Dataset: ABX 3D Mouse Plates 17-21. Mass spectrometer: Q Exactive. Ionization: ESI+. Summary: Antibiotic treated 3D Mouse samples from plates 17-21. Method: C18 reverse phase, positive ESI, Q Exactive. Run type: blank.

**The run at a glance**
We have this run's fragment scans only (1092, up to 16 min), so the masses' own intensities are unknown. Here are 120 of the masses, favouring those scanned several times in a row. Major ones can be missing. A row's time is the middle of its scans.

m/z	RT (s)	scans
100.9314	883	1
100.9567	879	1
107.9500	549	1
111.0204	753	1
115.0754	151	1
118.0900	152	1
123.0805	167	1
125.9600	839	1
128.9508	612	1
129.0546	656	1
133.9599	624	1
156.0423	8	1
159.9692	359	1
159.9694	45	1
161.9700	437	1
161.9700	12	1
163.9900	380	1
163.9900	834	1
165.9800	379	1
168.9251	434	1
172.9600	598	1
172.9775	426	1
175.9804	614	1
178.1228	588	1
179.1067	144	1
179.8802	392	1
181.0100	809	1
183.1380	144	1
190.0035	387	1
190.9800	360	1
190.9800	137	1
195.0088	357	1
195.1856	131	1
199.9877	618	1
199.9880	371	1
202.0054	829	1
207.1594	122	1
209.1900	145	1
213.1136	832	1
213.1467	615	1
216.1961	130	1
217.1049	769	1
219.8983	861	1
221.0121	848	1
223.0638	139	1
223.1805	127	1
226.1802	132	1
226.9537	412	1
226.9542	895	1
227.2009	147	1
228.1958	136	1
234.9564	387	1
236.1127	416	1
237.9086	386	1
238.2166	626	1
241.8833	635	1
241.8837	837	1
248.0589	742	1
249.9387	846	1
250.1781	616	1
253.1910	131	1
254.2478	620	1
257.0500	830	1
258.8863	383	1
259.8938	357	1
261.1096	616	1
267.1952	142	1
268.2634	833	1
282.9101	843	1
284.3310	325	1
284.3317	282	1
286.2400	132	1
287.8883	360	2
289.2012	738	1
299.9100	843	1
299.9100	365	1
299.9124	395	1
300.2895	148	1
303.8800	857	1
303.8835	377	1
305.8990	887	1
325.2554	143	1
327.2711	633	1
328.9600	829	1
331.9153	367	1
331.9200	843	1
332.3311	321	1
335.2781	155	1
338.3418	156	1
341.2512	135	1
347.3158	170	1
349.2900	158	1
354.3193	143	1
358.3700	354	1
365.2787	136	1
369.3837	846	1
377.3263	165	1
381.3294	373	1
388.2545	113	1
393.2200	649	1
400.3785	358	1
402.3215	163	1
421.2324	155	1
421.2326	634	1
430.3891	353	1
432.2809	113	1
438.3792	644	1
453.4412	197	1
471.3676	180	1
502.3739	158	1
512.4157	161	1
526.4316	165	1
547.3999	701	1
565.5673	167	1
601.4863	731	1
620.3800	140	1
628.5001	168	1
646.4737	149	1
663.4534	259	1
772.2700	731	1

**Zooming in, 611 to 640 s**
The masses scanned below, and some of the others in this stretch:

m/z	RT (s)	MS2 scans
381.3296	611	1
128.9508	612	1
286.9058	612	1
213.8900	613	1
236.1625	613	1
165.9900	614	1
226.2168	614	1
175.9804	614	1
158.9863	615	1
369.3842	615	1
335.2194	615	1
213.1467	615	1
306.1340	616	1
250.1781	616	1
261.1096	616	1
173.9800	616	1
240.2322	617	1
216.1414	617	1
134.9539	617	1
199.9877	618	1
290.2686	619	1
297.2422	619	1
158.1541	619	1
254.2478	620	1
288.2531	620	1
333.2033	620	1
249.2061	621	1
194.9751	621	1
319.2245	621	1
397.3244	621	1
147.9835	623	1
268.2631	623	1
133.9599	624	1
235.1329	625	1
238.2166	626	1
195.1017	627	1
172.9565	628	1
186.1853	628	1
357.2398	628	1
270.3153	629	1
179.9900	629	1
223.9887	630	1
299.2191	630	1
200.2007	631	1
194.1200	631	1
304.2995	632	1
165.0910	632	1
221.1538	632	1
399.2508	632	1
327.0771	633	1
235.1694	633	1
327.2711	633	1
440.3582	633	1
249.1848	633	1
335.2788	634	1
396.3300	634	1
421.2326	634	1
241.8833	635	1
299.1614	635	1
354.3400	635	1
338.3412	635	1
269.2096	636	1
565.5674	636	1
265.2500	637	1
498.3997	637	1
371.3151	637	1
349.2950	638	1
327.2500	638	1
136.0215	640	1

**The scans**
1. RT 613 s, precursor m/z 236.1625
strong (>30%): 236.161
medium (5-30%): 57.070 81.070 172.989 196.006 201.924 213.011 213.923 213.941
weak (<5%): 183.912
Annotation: Unknown.

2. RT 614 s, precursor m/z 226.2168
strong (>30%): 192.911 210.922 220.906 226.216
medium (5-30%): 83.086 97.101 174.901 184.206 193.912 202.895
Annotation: Likely inorganic or metal-containing ion. (p = 0.80)

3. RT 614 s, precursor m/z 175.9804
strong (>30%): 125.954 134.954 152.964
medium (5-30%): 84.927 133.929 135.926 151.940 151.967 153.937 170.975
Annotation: Likely inorganic or metal-containing ion. (p = 0.80)

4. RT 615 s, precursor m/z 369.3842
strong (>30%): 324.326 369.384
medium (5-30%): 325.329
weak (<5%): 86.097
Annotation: Neutral losses: C2H7N to 324.326. Formula candidates: C23H49N2O+ 0.35.

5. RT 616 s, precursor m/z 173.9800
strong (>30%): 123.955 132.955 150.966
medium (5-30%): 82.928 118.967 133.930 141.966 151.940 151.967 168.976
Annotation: Likely inorganic or metal-containing ion. (p = 0.80)

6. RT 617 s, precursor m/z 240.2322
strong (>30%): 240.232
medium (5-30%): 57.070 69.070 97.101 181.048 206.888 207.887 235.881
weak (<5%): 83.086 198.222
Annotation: Tentative composition C15H30NO+.

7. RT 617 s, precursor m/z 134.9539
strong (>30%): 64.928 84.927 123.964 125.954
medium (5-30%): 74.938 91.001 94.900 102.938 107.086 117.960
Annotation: Likely inorganic or metal-containing ion. (p = 0.80)

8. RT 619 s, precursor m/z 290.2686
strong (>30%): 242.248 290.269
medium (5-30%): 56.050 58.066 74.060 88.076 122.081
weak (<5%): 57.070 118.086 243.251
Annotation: The ion is C16H36NO3+. (p = 0.99). Likely class: Organonitrogen compounds.
Assigned peaks: 56.050 C3H6N+ | 57.070 C4H9+ | 58.066 C3H8N+ | 74.060 C3H8NO+ | 88.076 C4H10NO+ | 118.086 C5H12NO2+ | 122.081 C4H12NO3+ | 242.248 C15H32NO+ (CH4O2 lost) | 290.269 C16H36NO3+ (precursor)

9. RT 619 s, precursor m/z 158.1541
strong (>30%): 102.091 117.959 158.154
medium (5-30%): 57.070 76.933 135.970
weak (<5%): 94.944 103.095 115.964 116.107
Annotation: Ion C9H20NO+, likely [M+H]+ of C9H19NO; structure open. (p = 0.92).
Assigned peaks: 57.070 C4H9+ | 102.091 C5H12NO+ (C4H8 lost) | 158.154 C9H20NO+ (precursor)

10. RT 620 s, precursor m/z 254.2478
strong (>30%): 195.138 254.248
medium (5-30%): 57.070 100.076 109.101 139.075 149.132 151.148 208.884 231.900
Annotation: Unknown.

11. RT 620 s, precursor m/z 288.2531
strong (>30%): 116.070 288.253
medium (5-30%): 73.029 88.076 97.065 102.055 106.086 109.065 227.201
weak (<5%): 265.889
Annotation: Ion C16H34NO3+, likely [M+H]+ of C16H33NO3; structure open. (p = 0.82). Likely class: Carboxylic acids and derivatives.
Assigned peaks: 73.029 C3H5O2+ | 88.076 C4H10NO+ | 97.065 C6H9O+ | 102.055 C4H8NO2+ | 106.086 C4H12NO2+ | 109.065 C7H9O+ | 116.070 C5H10NO2+ | 227.201 C14H27O2+ (C2H7NO lost) | 288.253 C16H34NO3+ (precursor)

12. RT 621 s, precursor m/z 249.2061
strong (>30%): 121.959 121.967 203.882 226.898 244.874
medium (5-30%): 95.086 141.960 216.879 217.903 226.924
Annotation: Unknown.

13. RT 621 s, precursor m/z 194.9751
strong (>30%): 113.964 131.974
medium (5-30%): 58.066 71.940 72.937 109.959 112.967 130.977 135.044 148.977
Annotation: Likely inorganic or metal-containing ion. (p = 0.80)

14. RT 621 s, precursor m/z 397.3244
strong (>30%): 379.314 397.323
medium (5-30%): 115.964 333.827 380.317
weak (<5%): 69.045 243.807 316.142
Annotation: Neutral losses: H2O to 379.314. Formula candidates: C23H45N2OS+ 0.16.

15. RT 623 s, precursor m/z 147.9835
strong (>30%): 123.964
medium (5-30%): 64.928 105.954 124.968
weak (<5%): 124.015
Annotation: Likely inorganic or metal-containing ion. (p = 0.80)

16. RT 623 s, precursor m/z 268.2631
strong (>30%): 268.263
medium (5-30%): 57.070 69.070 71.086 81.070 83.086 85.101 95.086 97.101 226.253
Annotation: The ion is C17H34NO+. (p = 0.99).
Assigned peaks: 57.070 C4H9+ | 69.070 C5H9+ | 71.086 C5H11+ | 81.070 C6H9+ | 83.086 C6H11+ | 85.101 C6H13+ | 95.086 C7H11+ | 97.101 C7H13+ | 226.253 C15H32N+ (C2H2O lost) | 268.263 C17H34NO+ (precursor)

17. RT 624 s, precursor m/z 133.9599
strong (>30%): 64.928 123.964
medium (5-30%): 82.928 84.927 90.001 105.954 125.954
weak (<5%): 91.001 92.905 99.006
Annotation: Likely inorganic or metal-containing ion. (p = 0.80)

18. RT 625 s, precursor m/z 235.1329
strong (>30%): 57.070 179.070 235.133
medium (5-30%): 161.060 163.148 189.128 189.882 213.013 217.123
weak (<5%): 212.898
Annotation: The ion is C14H19O3+. (p = 1.00).
Assigned peaks: 57.070 C4H9+ | 161.060 C10H9O2+ (C4H10O lost) | 163.148 C12H19+ (C2O3 lost) | 179.070 C10H11O3+ (C4H8 lost) | 189.128 C13H17O+ (CH2O2 lost) | 217.123 C14H17O2+ (H2O lost) | 235.133 C14H19O3+ (precursor)

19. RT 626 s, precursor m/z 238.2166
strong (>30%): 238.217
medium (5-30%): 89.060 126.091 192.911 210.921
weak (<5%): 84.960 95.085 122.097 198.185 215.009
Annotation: Tentative composition C15H28NO+. The call may need more than this one scan.

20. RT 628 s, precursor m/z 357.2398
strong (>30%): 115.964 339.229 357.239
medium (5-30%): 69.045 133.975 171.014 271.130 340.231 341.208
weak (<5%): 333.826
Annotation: Neutral losses: H2O to 339.229.

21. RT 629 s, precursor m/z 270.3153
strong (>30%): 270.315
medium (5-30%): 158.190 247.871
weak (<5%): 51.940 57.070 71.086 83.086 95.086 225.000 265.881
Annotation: The ion is C18H40N+.

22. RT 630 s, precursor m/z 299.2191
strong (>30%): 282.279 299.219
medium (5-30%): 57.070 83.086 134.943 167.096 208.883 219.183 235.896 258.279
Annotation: Not annotated.

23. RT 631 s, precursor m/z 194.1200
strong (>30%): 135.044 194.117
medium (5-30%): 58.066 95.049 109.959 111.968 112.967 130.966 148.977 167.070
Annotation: Ion C11H16NO2+, likely [M+H]+ of C11H15NO2; structure open.

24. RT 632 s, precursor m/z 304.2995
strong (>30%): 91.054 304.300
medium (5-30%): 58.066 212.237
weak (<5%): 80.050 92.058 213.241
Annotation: Benzododecinium, CCCCCCCCCCCC[N+](C)(C)Cc1ccccc1 or a close isomer (C21H38N, [M]+). (p = 0.95). Likely class: Benzene and substituted derivatives.
Assigned peaks: 58.066 C3H8N+ | 80.050 C5H6N+ | 91.054 C7H7+ | 212.237 C14H30N+ (C7H8 lost) | 304.300 C21H38N+ (precursor)
Chance of each structure for C21H38N [M]+: 48% Benzododecinium, CCCCCCCCCCCC[N+](C)(C)Cc1ccccc1 | 52% not listed

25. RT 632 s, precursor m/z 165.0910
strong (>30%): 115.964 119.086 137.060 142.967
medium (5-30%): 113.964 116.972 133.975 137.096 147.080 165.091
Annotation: Ion C10H13O2+, likely [M+H]+ of C10H12O2; structure open. Some main peaks are unassigned, so the spectrum may be mixed.

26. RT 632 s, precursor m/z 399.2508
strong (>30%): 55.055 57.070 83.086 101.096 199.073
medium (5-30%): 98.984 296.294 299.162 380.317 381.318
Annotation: Tri(butoxyethyl)phosphate, CCCCOCCOP(=O)(OCCOCCCC)OCCOCCCC or a close isomer (C18H39O7P, [M+H]+). (p = 0.93). Likely class: Organic phosphoric acids and derivatives.
Assigned peaks: 55.055 C4H7+ | 57.070 C4H9+ | 83.086 C6H11+ | 98.984 H4O4P+ | 101.096 C6H13O+ | 199.073 C6H16O5P+ | 299.162 C12H28O6P+
Chance of each structure for C18H39O7P [M+H]+: 47% Tri(butoxyethyl)phosphate, CCCCOCCOP(=O)(OCCOCCCC)OCCOCCCC | 53% not listed

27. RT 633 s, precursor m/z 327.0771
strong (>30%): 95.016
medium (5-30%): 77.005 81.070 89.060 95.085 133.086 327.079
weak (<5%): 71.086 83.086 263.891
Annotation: Formula candidates: C15H16N2NaO3S+ 0.11.

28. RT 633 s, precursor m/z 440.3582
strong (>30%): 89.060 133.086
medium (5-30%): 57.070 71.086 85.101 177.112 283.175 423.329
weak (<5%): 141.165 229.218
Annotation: Tentatively CCCCCCCCCCOCCOCCOCCOCCOCCOCCO or a related isomer (C22H46O7, [M+NH4]+). (p = 0.53). Likely class: Organooxygen compounds.
Assigned peaks: 57.070 C4H9+ | 71.086 C5H11+ | 85.101 C6H13+ | 89.060 C4H9O2+ | 133.086 C6H13O3+ | 177.112 C8H17O4+ | 283.175 C12H27O7+
Chance of each structure for C22H46O7 [M+NH4]+: 38% CCCCCCCCCCOCCOCCOCCOCCOCCOCCO | 6% CC(C)CCCCCCCOCCOCCOCCOCCOCCOCCO | 56% not listed

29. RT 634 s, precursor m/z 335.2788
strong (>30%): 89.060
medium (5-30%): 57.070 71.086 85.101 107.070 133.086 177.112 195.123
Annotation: Tentatively 2-[2-[2-(2-decoxyethoxy)ethoxy]ethoxy]ethanol, CCCCCCCCCCOCCOCCOCCOCCO or a related isomer (C18H38O5, [M+H]+). (p = 0.70). Likely class: Organooxygen compounds.
Assigned peaks: 57.070 C4H9+ | 71.086 C5H11+ | 85.101 C6H13+ | 107.070 C4H11O3+ | 195.123 C8H19O5+

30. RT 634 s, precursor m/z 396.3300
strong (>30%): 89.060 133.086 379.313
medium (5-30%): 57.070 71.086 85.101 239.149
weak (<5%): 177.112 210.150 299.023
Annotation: The ion is C20H46NO6+. (p = 1.00). Likely class: Organooxygen compounds.
Assigned peaks: 57.070 C4H9+ | 71.086 C5H11+ | 85.101 C6H13+ | 89.060 C4H9O2+ | 133.086 C6H13O3+ | 177.112 C8H17O4+ | 239.149 C10H23O6+

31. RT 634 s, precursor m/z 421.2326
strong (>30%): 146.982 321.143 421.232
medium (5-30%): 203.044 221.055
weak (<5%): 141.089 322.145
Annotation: Elutes with scan 26, and the two masses fit one molecule, C18H39O7P, as [M+H]+ there and [M+Na]+ here. That would make the ion C18H39NaO7P+.
Assigned peaks: 141.089 C6H14NaO2+ | 146.982 C2H5NaO4P+ | 203.044 C6H13NaO4P+ | 221.055 C6H15NaO5P+ | 321.143 C12H27NaO6P+ | 421.232 C18H39NaO7P+ (precursor)
Chance of each structure for C18H39O7P [M+Na]+: 10% Tri(butoxyethyl)phosphate, CCCCOCCOP(=O)(OCCOCCCC)OCCOCCCC | 90% not listed

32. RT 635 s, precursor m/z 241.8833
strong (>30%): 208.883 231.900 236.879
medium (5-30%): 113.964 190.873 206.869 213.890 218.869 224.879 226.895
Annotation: Likely inorganic or metal-containing ion. (p = 0.80)

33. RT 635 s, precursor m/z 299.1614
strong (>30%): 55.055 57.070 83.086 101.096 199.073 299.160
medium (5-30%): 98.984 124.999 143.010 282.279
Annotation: Bis(2-butoxyethyl) hydrogen phosphate, C12H27O6P, [M+H]+, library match (level 2). SMILES CCCCOCCOP(=O)(O)OCCOCCCC.
Assigned peaks: 55.055 C4H7+ | 57.070 C4H9+ (*CCCC) | 83.086 C6H11+ | 98.984 H4O4P+ | 101.096 C6H13O+ (*CCOCCCC) | 143.010 C2H8O5P+ | 199.073 C6H16O5P+ (*OP(=O)(O)OCCOCCCC) | 299.160 C12H28O6P+ (precursor)

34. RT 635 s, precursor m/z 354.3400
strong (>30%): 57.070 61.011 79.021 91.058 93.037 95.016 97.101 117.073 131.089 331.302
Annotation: Unknown.

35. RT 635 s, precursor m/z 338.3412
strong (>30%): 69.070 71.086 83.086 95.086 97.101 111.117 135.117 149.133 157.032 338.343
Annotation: The ion is C22H44NO+. (p = 1.00).
Assigned peaks: 69.070 C5H9+ | 71.086 C5H11+ | 83.086 C6H11+ | 95.086 C7H11+ | 97.101 C7H13+ | 111.117 C8H15+ | 135.117 C10H15+ | 149.133 C11H17+ | 338.343 C22H44NO+ (precursor)

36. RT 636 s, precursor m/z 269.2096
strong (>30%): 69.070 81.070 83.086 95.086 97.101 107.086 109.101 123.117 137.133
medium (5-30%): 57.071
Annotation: The ion is C16H29O3+. (p = 0.99).
Assigned peaks: 57.071 C4H9+ | 69.070 C5H9+ | 81.070 C6H9+ | 83.086 C6H11+ | 95.086 C7H11+ | 97.101 C7H13+ | 107.086 C8H11+ | 109.101 C8H13+ | 123.117 C9H15+ | 137.133 C10H17+

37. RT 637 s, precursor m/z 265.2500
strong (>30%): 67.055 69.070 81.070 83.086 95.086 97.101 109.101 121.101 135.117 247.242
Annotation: Unknown.

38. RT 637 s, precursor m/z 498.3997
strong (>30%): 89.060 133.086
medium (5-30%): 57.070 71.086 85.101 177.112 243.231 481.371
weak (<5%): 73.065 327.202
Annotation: Tentatively CCCCCCCCCCCOCCOCCOCCOCCOCCOCCOCCO or a related isomer (C25H52O8, [M+NH4]+). (p = 0.52). Likely class: Organooxygen compounds.
Assigned peaks: 57.070 C4H9+ | 71.086 C5H11+ | 73.065 C4H9O+ | 85.101 C6H13+ | 89.060 C4H9O2+ | 133.086 C6H13O3+ | 177.112 C8H17O4+ | 243.231 C15H31O2+ | 327.202 C14H31O8+

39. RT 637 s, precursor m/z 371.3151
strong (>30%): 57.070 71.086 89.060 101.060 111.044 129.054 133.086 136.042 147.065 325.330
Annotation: Likely Di(2-ethylhexyl) adipate, CCCCC(CC)COC(=O)CCCCC(=O)OCC(CC)CCCC (C22H42O4, [M+H]+). (p = 0.81). Likely class: Fatty Acyls.
Assigned peaks: 57.070 C4H9+ (*CCCC) | 71.086 C5H11+ | 101.060 C5H9O2+ | 111.044 C6H7O2+ | 129.054 C6H9O3+ | 147.065 C6H11O4+
Chance of each structure for C22H42O4 [M+H]+: 81% Di(2-ethylhexyl) adipate, CCCCC(CC)COC(=O)CCCCC(=O)OCC(CC)CCCC | 19% not listed

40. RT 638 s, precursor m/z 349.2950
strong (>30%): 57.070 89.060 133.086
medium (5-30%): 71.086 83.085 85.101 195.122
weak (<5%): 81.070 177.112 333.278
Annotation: Likely 2-[2-[2-(2-undecoxyethoxy)ethoxy]ethoxy]ethanol, CCCCCCCCCCCOCCOCCOCCOCCO or a close isomer (C19H40O5, [M+H]+). (p = 0.71). Likely class: Organooxygen compounds.
Assigned peaks: 57.070 C4H9+ | 71.086 C5H11+ | 83.085 C6H11+ | 85.101 C6H13+ | 195.122 C8H19O5+

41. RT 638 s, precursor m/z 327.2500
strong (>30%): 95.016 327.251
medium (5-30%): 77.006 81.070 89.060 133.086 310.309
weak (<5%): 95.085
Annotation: No annotation.

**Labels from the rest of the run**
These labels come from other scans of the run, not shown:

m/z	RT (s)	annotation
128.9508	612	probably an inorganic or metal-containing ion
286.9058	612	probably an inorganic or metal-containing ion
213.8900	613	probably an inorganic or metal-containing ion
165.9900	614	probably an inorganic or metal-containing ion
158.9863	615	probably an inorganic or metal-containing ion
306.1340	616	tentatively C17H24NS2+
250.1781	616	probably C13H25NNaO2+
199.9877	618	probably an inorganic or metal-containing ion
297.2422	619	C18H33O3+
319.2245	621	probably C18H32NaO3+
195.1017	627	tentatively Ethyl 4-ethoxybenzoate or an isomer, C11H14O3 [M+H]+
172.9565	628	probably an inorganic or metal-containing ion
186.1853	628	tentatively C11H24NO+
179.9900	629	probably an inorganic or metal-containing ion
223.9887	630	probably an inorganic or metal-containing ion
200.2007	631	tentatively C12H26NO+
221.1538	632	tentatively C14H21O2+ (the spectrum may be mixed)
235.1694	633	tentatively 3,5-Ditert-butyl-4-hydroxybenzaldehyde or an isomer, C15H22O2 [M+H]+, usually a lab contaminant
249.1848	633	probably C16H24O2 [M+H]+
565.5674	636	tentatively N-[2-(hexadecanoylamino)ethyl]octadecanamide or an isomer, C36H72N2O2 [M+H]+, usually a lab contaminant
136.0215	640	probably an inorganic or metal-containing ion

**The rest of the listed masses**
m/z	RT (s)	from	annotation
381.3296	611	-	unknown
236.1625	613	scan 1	unknown
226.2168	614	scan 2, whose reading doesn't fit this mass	unknown
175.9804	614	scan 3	probably an inorganic or metal-containing ion
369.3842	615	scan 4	unknown
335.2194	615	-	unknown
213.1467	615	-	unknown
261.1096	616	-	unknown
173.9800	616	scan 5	probably an inorganic or metal-containing ion
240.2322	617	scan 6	tentatively C15H30NO+
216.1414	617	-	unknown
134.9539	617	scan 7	probably an inorganic or metal-containing ion
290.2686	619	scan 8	C16H36NO3+
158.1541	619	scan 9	probably C9H19NO [M+H]+
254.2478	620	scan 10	unknown
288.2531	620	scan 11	probably C16H33NO3 [M+H]+
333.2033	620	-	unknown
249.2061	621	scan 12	unknown
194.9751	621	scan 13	probably an inorganic or metal-containing ion
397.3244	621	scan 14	unknown
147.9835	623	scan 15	probably an inorganic or metal-containing ion
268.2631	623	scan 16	C17H34NO+
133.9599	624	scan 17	probably an inorganic or metal-containing ion
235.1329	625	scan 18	C14H19O3+
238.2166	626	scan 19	tentatively C15H28NO+
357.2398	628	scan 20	unknown
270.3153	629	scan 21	probably C18H40N+
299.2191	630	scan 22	unknown
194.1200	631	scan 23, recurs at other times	probably C11H15NO2 [M+H]+ (perhaps background, or a peak's tail)
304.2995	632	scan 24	Benzododecinium or an isomer, C21H38N [M]+, usually a lab contaminant
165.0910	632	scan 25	probably C10H12O2 [M+H]+ (the spectrum may be mixed)
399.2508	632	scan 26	Tri(butoxyethyl)phosphate or an isomer, C18H39O7P [M+H]+, usually a lab contaminant
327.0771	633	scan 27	unknown
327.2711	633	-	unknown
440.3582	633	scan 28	tentatively CCCCCCCCCCOCCOCCOCCOCCOCCOCCO or an isomer, C22H46O7 [M+NH4]+, usually a lab contaminant
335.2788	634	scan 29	tentatively 2-[2-[2-(2-decoxyethoxy)ethoxy]ethoxy]ethanol or an isomer, C18H38O5 [M+H]+, usually a lab contaminant
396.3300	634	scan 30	C20H46NO6+
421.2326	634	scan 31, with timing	probably [M+Na]+ of the molecule that gives 399.2508 (Tri(butoxyethyl)phosphate or an isomer), usually a lab contaminant
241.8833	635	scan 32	probably an inorganic or metal-containing ion
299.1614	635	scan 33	putatively Bis(2-butoxyethyl) hydrogen phosphate, C12H27O6P [M+H]+, usually a lab contaminant
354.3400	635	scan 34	unknown
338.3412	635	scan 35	C22H44NO+
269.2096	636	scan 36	C16H29O3+
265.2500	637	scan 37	unknown
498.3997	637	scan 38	tentatively CCCCCCCCCCCOCCOCCOCCOCCOCCOCCOCCO or an isomer, C25H52O8 [M+NH4]+, usually a lab contaminant
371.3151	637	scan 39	likely Di(2-ethylhexyl) adipate, C22H42O4 [M+H]+, usually a lab contaminant
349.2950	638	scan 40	likely 2-[2-[2-(2-undecoxyethoxy)ethoxy]ethoxy]ethanol or an isomer, C19H40O5 [M+H]+, usually a lab contaminant
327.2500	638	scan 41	unknown

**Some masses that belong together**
- At 632 s, 2 masses probably come from one molecule, Tri(butoxyethyl)phosphate or an isomer (C18H39O7P), usually a lab contaminant: 399.2508 [M+H]+ and 421.2326 [M+Na]+.